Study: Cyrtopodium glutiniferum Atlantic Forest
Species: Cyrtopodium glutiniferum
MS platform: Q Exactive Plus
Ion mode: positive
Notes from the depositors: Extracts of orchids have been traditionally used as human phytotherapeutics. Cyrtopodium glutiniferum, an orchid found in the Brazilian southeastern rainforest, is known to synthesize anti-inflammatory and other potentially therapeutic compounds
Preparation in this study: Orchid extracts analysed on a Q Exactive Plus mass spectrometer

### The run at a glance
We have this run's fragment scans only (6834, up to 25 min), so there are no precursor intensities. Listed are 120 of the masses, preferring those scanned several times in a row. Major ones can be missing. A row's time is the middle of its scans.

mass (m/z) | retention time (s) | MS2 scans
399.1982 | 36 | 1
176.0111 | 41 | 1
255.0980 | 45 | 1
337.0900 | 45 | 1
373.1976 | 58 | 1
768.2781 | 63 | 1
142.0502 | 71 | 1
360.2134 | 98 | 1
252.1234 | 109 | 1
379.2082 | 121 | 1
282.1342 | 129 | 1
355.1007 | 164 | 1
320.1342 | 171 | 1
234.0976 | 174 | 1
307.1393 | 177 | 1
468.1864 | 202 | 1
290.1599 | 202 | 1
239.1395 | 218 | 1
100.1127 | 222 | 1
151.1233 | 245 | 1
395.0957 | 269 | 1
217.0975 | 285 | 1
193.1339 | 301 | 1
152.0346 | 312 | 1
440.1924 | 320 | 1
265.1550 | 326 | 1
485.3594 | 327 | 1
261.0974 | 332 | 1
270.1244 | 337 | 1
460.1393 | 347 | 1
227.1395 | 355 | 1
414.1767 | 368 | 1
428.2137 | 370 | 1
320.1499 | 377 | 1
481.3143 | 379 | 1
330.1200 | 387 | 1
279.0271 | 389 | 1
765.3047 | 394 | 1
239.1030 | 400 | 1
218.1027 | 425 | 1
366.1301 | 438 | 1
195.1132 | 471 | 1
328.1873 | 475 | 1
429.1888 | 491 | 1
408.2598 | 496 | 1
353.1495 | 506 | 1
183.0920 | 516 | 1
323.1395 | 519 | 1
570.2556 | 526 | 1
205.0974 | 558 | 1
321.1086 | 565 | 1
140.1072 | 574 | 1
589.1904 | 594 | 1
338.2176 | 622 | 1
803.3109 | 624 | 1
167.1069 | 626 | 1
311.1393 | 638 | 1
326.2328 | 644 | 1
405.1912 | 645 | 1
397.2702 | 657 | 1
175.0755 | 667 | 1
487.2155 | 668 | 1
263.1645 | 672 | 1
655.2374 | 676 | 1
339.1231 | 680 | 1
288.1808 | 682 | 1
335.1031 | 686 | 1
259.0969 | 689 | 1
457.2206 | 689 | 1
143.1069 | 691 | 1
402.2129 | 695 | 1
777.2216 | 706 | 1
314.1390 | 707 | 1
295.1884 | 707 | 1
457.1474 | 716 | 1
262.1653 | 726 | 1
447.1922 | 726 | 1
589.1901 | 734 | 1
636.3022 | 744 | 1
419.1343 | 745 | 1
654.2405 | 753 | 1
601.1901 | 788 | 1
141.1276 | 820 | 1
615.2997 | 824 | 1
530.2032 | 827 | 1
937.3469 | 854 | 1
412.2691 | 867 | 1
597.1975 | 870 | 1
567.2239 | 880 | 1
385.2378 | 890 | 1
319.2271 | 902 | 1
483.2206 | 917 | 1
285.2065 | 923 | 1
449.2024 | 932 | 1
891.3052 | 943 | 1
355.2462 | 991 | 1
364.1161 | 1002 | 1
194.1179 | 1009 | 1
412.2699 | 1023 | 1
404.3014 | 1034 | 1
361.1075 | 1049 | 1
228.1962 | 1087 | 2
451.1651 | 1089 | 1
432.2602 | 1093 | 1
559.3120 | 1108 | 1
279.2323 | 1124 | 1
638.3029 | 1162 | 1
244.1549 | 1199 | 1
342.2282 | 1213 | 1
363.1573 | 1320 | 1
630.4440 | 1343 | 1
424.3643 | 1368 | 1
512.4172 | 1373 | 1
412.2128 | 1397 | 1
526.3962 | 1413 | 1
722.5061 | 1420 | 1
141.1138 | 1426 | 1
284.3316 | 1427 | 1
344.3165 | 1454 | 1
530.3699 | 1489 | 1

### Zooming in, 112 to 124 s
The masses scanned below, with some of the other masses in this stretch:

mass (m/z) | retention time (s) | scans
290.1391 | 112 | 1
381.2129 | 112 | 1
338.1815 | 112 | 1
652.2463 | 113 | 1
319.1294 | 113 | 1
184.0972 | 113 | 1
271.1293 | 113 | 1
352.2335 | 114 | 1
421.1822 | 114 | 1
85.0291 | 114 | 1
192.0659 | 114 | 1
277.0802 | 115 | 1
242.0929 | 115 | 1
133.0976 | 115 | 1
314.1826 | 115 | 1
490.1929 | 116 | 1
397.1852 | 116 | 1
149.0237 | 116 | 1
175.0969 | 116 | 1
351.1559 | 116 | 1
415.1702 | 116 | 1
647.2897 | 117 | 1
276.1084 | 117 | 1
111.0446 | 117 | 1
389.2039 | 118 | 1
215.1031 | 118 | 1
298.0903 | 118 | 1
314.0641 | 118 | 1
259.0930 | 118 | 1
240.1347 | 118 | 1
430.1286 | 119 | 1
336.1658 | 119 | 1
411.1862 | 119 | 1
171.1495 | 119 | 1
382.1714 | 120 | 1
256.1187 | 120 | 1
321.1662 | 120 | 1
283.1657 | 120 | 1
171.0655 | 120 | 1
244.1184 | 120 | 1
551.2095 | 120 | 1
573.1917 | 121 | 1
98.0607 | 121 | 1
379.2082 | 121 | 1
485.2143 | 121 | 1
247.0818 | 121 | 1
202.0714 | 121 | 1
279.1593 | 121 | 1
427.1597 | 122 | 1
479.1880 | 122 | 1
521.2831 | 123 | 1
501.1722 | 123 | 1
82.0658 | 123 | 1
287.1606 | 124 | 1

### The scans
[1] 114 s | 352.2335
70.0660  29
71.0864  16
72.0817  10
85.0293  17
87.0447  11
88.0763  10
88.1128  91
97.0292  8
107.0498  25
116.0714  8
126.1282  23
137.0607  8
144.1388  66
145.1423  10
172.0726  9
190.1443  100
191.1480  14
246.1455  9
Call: Likely formula C16H33NO7 ([M+H]+, ion C16H34NO7+).
Assigned peaks: 70.0660: C4H8N+; 71.0864: C5H11+; 72.0817: C4H10N+; 85.0293: C4H5O2+; 87.0447: C4H7O2+; 88.0763: C4H10NO+; 88.1128: C5H14N+; 97.0292: C5H5O2+; 107.0498: C7H7O+; 116.0714: C5H10NO2+; 126.1282: C8H16N+; 137.0607: C8H9O2+; 144.1388: C8H18NO+; 190.1443: C9H20NO3+

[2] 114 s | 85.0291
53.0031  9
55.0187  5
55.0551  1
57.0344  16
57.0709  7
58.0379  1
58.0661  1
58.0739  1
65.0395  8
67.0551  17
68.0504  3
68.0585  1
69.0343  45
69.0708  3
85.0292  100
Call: Best ion formula, uncertain: C4H5O2+.

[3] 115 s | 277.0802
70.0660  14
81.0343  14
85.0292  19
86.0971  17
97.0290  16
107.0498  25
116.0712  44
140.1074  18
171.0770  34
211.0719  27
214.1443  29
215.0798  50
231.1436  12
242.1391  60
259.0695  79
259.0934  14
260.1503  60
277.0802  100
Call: Neutral losses: H2O to 259.0695. By mass alone: 171.0770 C7H11N2O3+, 116.0712 C5H10NO2+, 107.0498 C7H7O+, 97.0290 C5H5O2+, 86.0971 C5H12N+, 85.0292 C4H5O2+, 81.0343 C5H5O+, 70.0660 C4H8N+. Formula: undetermined. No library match.

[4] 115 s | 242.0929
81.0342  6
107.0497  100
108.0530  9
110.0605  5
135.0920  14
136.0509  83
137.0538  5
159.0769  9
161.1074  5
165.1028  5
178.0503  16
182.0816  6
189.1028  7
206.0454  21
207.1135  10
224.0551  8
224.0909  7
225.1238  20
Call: Formula candidates: C13H12N3O2+ 0.62. Top candidate: [M+H]+ of C13H11N3O2. Assuming C13H12N3O2+: assigned product ions: 136.0509 C6H6N3O+, 110.0605 C6H8NO+, 107.0497 C7H7O+, 81.0342 C5H5O+. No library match.

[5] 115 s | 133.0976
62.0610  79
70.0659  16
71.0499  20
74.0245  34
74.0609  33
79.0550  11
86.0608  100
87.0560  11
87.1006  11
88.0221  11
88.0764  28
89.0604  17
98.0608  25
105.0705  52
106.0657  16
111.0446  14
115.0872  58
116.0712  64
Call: Likely formula C5H12N2O2 ([M+H]+, ion C5H13N2O2+).
Assigned peaks: 62.0610: C2H8NO+ (C3H5NO lost); 70.0659: C4H8N+ (CH5NO2 lost); 71.0499: C4H7O+ (CH6N2O lost); 74.0245: C2H4NO2+ (C3H9N lost); 74.0609: C3H8NO+ (C2H5NO lost); 86.0608: C4H8NO+ (CH5NO lost); 87.0560: C3H7N2O+ (C2H6O lost); 88.0764: C4H10NO+ (CH3NO lost); 89.0604: C4H9O2+ (CH4N2 lost); 98.0608: C5H8NO+ (H2O + NH3 lost); 115.0872: C5H11N2O+ (H2O lost); 116.0712: C5H10NO2+ (NH3 lost)

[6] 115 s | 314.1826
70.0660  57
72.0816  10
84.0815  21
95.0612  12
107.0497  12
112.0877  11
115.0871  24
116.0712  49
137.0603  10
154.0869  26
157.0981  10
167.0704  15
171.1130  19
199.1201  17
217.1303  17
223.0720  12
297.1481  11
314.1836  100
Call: By mass alone: 157.0981 C7H13N2O2+, 154.0869 C8H12NO2+, 137.0603 C8H9O2+, 116.0712 C5H10NO2+, 115.0871 C5H11N2O+, 112.0877 C5H10N3+, 107.0497 C7H7O+, 95.0612 C5H7N2+, 84.0815 C5H10N+, 72.0816 C4H10N+, 70.0660 C4H8N+. Formula candidates: C13H24N5O4+ 0.23. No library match.

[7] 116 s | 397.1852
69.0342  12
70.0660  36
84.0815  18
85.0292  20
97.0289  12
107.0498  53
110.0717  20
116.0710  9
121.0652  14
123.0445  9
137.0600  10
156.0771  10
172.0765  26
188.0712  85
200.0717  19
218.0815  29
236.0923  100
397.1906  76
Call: By mass alone: 156.0771 C6H10N3O2+, 123.0445 C7H7O2+, 121.0652 C8H9O+, 116.0710 C5H10NO2+, 110.0717 C5H8N3+, 107.0498 C7H7O+, 97.0289 C5H5O2+, 85.0292 C4H5O2+, 84.0815 C5H10N+, 70.0660 C4H8N+, 69.0342 C4H5O+. Formula: undetermined. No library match.

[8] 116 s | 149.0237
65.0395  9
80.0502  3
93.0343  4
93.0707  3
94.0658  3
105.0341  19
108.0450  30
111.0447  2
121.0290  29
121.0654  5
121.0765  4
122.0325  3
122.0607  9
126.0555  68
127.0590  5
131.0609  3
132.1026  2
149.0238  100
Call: Best ion formula, uncertain: C8H5O3+. Possibly formed in the source.

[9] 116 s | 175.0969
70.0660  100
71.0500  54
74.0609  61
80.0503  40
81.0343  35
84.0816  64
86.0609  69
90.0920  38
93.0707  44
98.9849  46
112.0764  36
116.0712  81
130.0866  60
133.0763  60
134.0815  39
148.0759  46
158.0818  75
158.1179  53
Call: By mass alone: 134.0815 C5H12NO3+, 133.0763 C8H9N2+, 130.0866 C6H12NO2+, 116.0712 C5H10NO2+, 112.0764 C6H10NO+, 84.0816 C5H10N+, 80.0503 C5H6N+, 70.0660 C4H8N+. Formula: undetermined. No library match.

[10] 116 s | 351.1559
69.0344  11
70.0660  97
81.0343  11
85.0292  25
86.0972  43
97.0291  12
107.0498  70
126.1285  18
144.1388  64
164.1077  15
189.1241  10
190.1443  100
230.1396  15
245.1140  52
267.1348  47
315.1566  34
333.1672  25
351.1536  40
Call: Formula candidates: C17H23N2O6+ 0.51. Top candidate: [M+H]+ of C17H22N2O6. Assuming C17H23N2O6+: assigned product ions: 267.1348 C13H19N2O4+, 245.1140 C10H17N2O5+, 230.1396 C11H20NO4+, 189.1241 C8H17N2O3+, 164.1077 C10H14NO+, 144.1388 C8H18NO+, 126.1285 C8H16N+, 107.0498 C7H7O+, 97.0291 C5H5O2+, 86.0972 C5H12N+, 85.0292 C4H5O2+, 81.0343 C5H5O+, 70.0660 C4H8N+, 69.0344 C4H5O+. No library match.

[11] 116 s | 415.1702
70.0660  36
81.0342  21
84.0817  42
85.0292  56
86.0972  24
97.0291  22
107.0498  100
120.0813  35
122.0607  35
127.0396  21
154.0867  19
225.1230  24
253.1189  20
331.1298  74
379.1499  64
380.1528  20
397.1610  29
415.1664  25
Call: Neutral losses: H2O to 397.1610, 2 H2O to 379.1499, C6H10O5 to 253.1189. By mass alone: 154.0867 C8H12NO2+, 127.0396 C6H7O3+, 122.0607 C7H8NO+, 120.0813 C8H10N+, 107.0498 C7H7O+, 97.0291 C5H5O2+, 86.0972 C5H12N+, 85.0292 C4H5O2+, 84.0817 C5H10N+, 81.0342 C5H5O+, 70.0660 C4H8N+. Formula: undetermined. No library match.

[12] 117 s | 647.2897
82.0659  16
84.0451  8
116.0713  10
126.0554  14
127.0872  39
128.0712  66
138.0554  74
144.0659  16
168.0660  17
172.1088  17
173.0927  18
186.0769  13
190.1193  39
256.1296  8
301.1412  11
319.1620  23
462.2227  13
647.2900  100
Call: [M+H-H2O]+ of C26H44N6O14; probably (NAM)-Aem(NH2), CC(=O)NC1C(O)OC(CO)C(O)C1OC(C)C(=O)NC(C)C(=O)NC(CCC(=O)NC(CCCC(N)C(N)=O)C(=O)O)C(=O)O or a near isomer. Likely class: Saccharolipids.
Assigned peaks: 82.0659: C5H8N+; 84.0451: C4H6NO+; 116.0713: C5H10NO2+; 126.0554: C6H8NO2+; 127.0872: C6H11N2O+; 128.0712: C6H10NO2+; 138.0554: C7H8NO2+; 144.0659: C6H10NO3+; 168.0660: C8H10NO3+; 172.1088: C7H14N3O2+; 173.0927: C7H13N2O3+; 186.0769: C8H12NO4+; 190.1193: C7H16N3O3+; 256.1296: C11H18N3O4+; 301.1412: C13H21N2O6+; 319.1620: C12H23N4O6+; 462.2227: C18H32N5O9+; 647.2900: C26H43N6O13+ precursor
Possible structures for C26H44N6O14 [M+H-H2O]+ (probability): (NAM)-Aem(NH2), CC(=O)NC1C(O)OC(CO)C(O)C1OC(C)C(=O)NC(C)C(=O)NC(CCC(=O)NC(CCCC(N)C(N)=O)C(=O)O)C(=O)O, p=42%; CC(NC(=O)C(C)OC1C(O)C(CO)OC(O)C1CC(N)=O)C(=O)NC(CCC(=O)NC(CCCC(N)C(N)=O)C(=O)O)C(=O)O, p=5%; CC(=O)NC(C=O)C(OC(C)C(=O)NC(C)C(=O)NC(CCC(=O)NC(CCCC(N)C(N)=O)C(=O)O)C(=O)O)C(O)C(O)CO, p=4%; none of these, p=49%

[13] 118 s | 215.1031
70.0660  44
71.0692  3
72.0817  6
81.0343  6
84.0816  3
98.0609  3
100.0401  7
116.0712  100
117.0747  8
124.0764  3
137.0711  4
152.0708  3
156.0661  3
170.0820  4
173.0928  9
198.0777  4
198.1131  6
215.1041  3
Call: [M+H]+ of C9H14N2O4; a weak lead is 1-(2-acetamidoacetyl)pyrrolidine-2-carboxylic acid, CC(=O)NCC(=O)N1CCCC1C(=O)O or something close to it. Likely class: Carboxylic acids and derivatives.
Assigned peaks: 70.0660: C4H8N+; 72.0817: C4H10N+; 81.0343: C5H5O+; 100.0401: C4H6NO2+; 116.0712: C5H10NO2+ (C4H5NO2 lost); 137.0711: C7H9N2O+ (C2H6O3 lost); 173.0928: C7H13N2O3+ (C2H2O lost); 198.0777: C9H12NO4+ (NH3 lost); 215.1041: C9H15N2O4+ precursor
Possible structures for C9H14N2O4 [M+H]+ (probability): 1-(2-acetamidoacetyl)pyrrolidine-2-carboxylic acid, CC(=O)NCC(=O)N1CCCC1C(=O)O, p=37%; none of these, p=63%

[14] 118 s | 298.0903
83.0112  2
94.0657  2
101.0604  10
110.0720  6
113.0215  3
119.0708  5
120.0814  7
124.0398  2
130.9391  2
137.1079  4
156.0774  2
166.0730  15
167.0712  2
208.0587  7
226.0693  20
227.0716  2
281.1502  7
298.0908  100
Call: Likely formula C11H17NO7 ([M+Na]+, ion C11H17NNaO7+).
Assigned peaks: 83.0112: C2H4NaO2+; 94.0657: C6H8N+; 101.0604: C5H9O2+; 113.0215: C3H6NaO3+; 119.0708: C5H11O3+; 120.0814: C8H10N+; 124.0398: C6H6NO2+; 167.0712: C9H11O3+; 208.0587: C8H11NNaO4+ (C3H6O3 lost); 226.0693: C8H13NNaO5+ (C3H4O2 lost); 298.0908: C11H17NNaO7+ precursor
Possible structures for C11H17NO7 [M+Na]+ (probability): CC(O)=NC1C2OCC(O2)C(O)C1OC(C)C(=O)O, p=32%; CC(=O)NC1C2COC(O2)C(O)C1OC(C)C(=O)O, p=7%; C=CC(=O)N(C(C)=O)C1C(O)OC(CO)C(O)C1O, p=3%; none of these, p=58%

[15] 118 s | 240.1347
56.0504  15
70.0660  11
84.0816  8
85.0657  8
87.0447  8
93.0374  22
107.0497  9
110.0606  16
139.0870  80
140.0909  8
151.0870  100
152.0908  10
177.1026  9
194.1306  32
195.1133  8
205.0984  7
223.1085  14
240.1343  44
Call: Best ion formula, uncertain: C11H18N3O3+.
Assigned peaks: 56.0504: C3H6N+; 70.0660: C4H8N+; 84.0816: C5H10N+; 85.0657: C5H9O+; 87.0447: C4H7O2+; 107.0497: C7H7O+; 110.0606: C6H8NO+; 139.0870: C7H11N2O+; 151.0870: C8H11N2O+ (C3H7NO2 lost); 177.1026: C10H13N2O+ (CH5NO2 lost); 194.1306: C10H16N3O+ (CH2O2 lost); 195.1133: C10H15N2O2+ (CH3NO lost); 205.0984: C11H13N2O2+ (H2O + NH3 lost); 223.1085: C11H15N2O3+ (NH3 lost); 240.1343: C11H18N3O3+ precursor

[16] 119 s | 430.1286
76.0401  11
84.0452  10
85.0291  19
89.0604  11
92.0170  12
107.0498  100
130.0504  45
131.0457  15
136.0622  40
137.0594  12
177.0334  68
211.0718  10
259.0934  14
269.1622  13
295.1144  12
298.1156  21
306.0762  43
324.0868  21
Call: Best ion formula, uncertain: C17H24N3O8S+.
Assigned peaks: 76.0401: C2H6NO2+; 84.0452: C4H6NO+; 85.0291: C4H5O2+; 89.0604: C4H9O2+; 92.0170: C2H6NOS+; 107.0498: C7H7O+; 130.0504: C5H8NO3+; 131.0457: C4H7N2O3+; 177.0334: C5H9N2O3S+; 211.0718: C9H11N2O4+; 259.0934: C10H15N2O6+; 295.1144: C10H19N2O8+; 306.0762: C10H16N3O6S+; 324.0868: C10H18N3O7S+

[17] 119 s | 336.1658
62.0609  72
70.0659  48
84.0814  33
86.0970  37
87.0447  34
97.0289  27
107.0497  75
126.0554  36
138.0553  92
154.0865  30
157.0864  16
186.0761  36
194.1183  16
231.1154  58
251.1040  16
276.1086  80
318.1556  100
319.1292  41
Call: Neutral losses: H2O to 318.1556. By mass alone: 157.0864 C8H13O3+, 154.0865 C8H12NO2+, 126.0554 C6H8NO2+, 107.0497 C7H7O+, 97.0289 C5H5O2+, 87.0447 C4H7O2+, 86.0970 C5H12N+, 84.0814 C5H10N+, 70.0659 C4H8N+. Formula: undetermined. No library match.

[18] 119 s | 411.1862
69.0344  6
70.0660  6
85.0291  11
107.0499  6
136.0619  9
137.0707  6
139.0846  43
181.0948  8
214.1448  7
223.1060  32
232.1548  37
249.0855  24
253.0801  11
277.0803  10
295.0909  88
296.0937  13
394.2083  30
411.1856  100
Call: Likely formula C16H28N4O7 ([M+Na]+, ion C16H28N4NaO7+).
Assigned peaks: 69.0344: C4H5O+; 70.0660: C4H8N+; 85.0291: C4H5O2+; 107.0499: C7H7O+; 136.0619: C4H10NO4+; 137.0707: C7H9N2O+; 139.0846: C5H12N2NaO+; 214.1448: C11H20NO3+; 223.1060: C9H16N2NaO3+; 232.1548: C11H22NO4+; 249.0855: C10H14N2NaO4+; 277.0803: C11H14N2NaO5+; 295.0909: C11H16N2NaO6+; 411.1856: C16H28N4NaO7+ precursor
Possible structures for C16H28N4O7 [M+Na]+ (probability): CC(=O)NCCCNC(=O)CC(O)(CC(=O)NCCCNC(C)=O)C(=O)O (in silico), p=13%; O=CNCCCCNC(=O)CC(O)(CC(=O)NCCCCNC=O)C(=O)O (in silico), p=3%; none of these, p=84%

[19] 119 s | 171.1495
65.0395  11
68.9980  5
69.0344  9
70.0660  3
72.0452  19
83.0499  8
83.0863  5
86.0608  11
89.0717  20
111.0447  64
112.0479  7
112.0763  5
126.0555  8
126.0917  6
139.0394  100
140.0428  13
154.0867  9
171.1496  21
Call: Best ion formula, uncertain: C9H19N2O+. This scan alone may not settle the call. Much of the strong signal is not assigned to this ion.

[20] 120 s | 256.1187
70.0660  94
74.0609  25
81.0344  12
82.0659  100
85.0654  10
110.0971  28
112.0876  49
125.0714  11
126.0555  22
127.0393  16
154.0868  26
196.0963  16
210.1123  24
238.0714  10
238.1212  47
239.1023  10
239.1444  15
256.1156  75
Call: By mass alone: 154.0868 C8H12NO2+, 127.0393 C6H7O3+, 126.0555 C6H8NO2+, 125.0714 C6H9N2O+, 112.0876 C5H10N3+, 110.0971 C7H12N+, 85.0654 C5H9O+, 82.0659 C5H8N+, 81.0344 C5H5O+, 74.0609 C3H8NO+, 70.0660 C4H8N+. Formula: undetermined. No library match.

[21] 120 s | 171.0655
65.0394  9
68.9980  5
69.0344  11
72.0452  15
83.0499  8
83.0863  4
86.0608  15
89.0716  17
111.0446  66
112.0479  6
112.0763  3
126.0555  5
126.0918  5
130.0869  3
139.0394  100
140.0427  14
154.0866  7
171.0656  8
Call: Likely formula C8H10O4 ([M+H]+, ion C8H11O4+).
Assigned peaks: 65.0394: C5H5+; 68.9980: C3HO2+; 69.0344: C4H5O+; 83.0499: C5H7O+ (C3H4O3 lost); 83.0863: C6H11+ (C2O4 lost); 111.0446: C6H7O2+ (C2H4O2 lost); 139.0394: C7H7O3+ (CH4O lost); 171.0656: C8H11O4+ precursor

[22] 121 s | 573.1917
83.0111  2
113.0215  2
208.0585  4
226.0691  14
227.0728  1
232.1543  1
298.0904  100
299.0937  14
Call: Elutes with scan 14, and the two masses fit one molecule, C11H17NO7, as [M+Na]+ there and [2M+Na]+ here. The ion is then C22H34N2NaO14+.
Assigned peaks: 208.0585: C8H11NNaO4+; 226.0691: C8H13NNaO5+; 298.0904: C11H17NNaO7+

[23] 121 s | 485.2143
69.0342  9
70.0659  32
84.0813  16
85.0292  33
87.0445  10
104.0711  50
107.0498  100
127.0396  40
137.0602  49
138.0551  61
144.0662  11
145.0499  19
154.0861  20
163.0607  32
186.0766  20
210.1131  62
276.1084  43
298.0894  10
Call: By mass alone: 163.0607 C6H11O5+, 144.0662 C6H10NO3+, 127.0396 C6H7O3+, 107.0498 C7H7O+, 104.0711 C4H10NO2+, 87.0445 C4H7O2+, 85.0292 C4H5O2+, 84.0813 C5H10N+, 70.0659 C4H8N+, 69.0342 C4H5O+. Formula: undetermined. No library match.

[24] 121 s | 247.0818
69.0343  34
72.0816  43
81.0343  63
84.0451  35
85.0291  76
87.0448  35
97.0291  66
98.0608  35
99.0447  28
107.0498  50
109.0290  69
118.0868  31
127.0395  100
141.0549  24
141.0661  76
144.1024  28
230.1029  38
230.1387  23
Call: Neutral losses: C6H10O5 to 85.0291. By mass alone: 141.0661 C6H9N2O2+, 141.0549 C7H9O3+, 127.0395 C6H7O3+, 109.0290 C6H5O2+, 107.0498 C7H7O+, 99.0447 C5H7O2+, 98.0608 C5H8NO+, 97.0291 C5H5O2+, 87.0448 C4H7O2+, 85.0291 C4H5O2+, 84.0451 C4H6NO+, 81.0343 C5H5O+, 72.0816 C4H10N+, 69.0343 C4H5O+. Formula: undetermined. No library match.

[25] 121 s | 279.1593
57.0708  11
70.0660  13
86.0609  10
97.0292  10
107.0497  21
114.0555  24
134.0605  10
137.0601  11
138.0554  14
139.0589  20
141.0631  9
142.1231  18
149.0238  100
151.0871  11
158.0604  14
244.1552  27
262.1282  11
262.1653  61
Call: By mass alone: 149.0238 C8H5O3+, 142.1231 C8H16NO+, 114.0555 C5H8NO2+, 107.0497 C7H7O+, 97.0292 C5H5O2+, 86.0609 C4H8NO+. Formula: undetermined. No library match.

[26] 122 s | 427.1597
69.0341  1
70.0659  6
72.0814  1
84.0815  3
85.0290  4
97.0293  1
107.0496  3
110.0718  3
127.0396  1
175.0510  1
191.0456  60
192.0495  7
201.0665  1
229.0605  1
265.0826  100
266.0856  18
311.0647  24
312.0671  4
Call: Appears at about the same time as scan 18, and together they fit one molecule, C16H28N4O7, as [M+Na]+ there and [M+K]+ here. That would make the ion C16H28KN4O7+.

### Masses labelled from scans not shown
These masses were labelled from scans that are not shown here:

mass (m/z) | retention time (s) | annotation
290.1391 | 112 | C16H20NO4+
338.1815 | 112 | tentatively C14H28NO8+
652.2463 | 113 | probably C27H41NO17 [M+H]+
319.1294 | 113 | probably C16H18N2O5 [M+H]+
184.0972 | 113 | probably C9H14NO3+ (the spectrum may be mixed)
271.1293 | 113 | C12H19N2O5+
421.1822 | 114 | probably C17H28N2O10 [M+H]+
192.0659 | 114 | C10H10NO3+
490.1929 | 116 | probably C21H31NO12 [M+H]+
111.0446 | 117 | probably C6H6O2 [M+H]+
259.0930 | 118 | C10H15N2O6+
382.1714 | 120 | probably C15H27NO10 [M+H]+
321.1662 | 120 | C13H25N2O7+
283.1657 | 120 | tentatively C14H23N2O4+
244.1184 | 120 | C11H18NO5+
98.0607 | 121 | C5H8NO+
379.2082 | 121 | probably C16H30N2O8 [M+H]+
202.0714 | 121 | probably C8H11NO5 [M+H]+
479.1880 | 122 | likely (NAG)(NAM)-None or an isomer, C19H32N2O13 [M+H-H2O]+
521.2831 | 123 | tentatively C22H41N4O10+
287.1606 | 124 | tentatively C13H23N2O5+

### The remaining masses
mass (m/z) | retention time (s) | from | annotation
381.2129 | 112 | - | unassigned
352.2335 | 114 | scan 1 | probably C16H33NO7 [M+H]+
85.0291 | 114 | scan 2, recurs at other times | tentatively C4H5O2+ (perhaps background, or a peak's tail)
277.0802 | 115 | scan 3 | unassigned
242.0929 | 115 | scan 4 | unassigned
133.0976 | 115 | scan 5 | probably C5H12N2O2 [M+H]+
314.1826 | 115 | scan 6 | unassigned
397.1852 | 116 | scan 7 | unassigned
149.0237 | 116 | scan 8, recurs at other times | tentatively C8H5O3+ (perhaps background, or a peak's tail)
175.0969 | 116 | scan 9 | unassigned
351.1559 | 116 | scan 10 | unassigned
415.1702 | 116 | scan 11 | unassigned
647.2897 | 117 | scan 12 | likely (NAM)-Aem(NH2) or an isomer, C26H44N6O14 [M+H-H2O]+
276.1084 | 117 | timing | probably [M+H]+ of the molecule that gives 298.0903 (C11H17NO7)
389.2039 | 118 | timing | probably [M+H]+ of the molecule that gives 411.1862 (C16H28N4O7)
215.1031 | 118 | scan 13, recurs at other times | tentatively 1-(2-acetamidoacetyl)pyrrolidine-2-carboxylic acid or an isomer, C9H14N2O4 [M+H]+ (perhaps background, or a peak's tail)
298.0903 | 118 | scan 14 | probably C11H17NO7 [M+Na]+
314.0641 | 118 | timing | probably [M+K]+ of the molecule that gives 298.0903 (C11H17NO7)
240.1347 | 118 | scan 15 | tentatively C11H18N3O3+
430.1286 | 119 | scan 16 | tentatively C17H24N3O8S+
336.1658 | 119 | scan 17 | unassigned
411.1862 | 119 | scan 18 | probably C16H28N4O7 [M+Na]+
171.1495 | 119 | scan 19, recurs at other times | tentatively C9H19N2O+ (the spectrum may be mixed) (perhaps background, or a peak's tail)
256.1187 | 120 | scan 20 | unassigned
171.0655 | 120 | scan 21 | probably C8H10O4 [M+H]+
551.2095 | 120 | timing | probably [2M+H]+ of the molecule that gives 298.0903 (C11H17NO7)
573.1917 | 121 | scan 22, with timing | probably [2M+Na]+ of the molecule that gives 298.0903 (C11H17NO7)
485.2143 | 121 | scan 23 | unassigned
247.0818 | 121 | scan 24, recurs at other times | unassigned (perhaps background, or a peak's tail)
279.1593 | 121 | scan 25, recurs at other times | unassigned (perhaps background, or a peak's tail)
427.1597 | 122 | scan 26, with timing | probably [M+K]+ of the molecule that gives 411.1862 (C16H28N4O7)
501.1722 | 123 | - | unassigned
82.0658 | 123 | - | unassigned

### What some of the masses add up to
- At 118 s, 5 masses probably come from one molecule, C11H17NO7: 298.0903 [M+Na]+, 276.1084 [M+H]+, 314.0641 [M+K]+, 551.2095 [2M+H]+ and 573.1917 [2M+Na]+.
- At 119 s, 3 masses probably come from one molecule, C16H28N4O7: 411.1862 [M+Na]+, 389.2039 [M+H]+ and 427.1597 [M+K]+.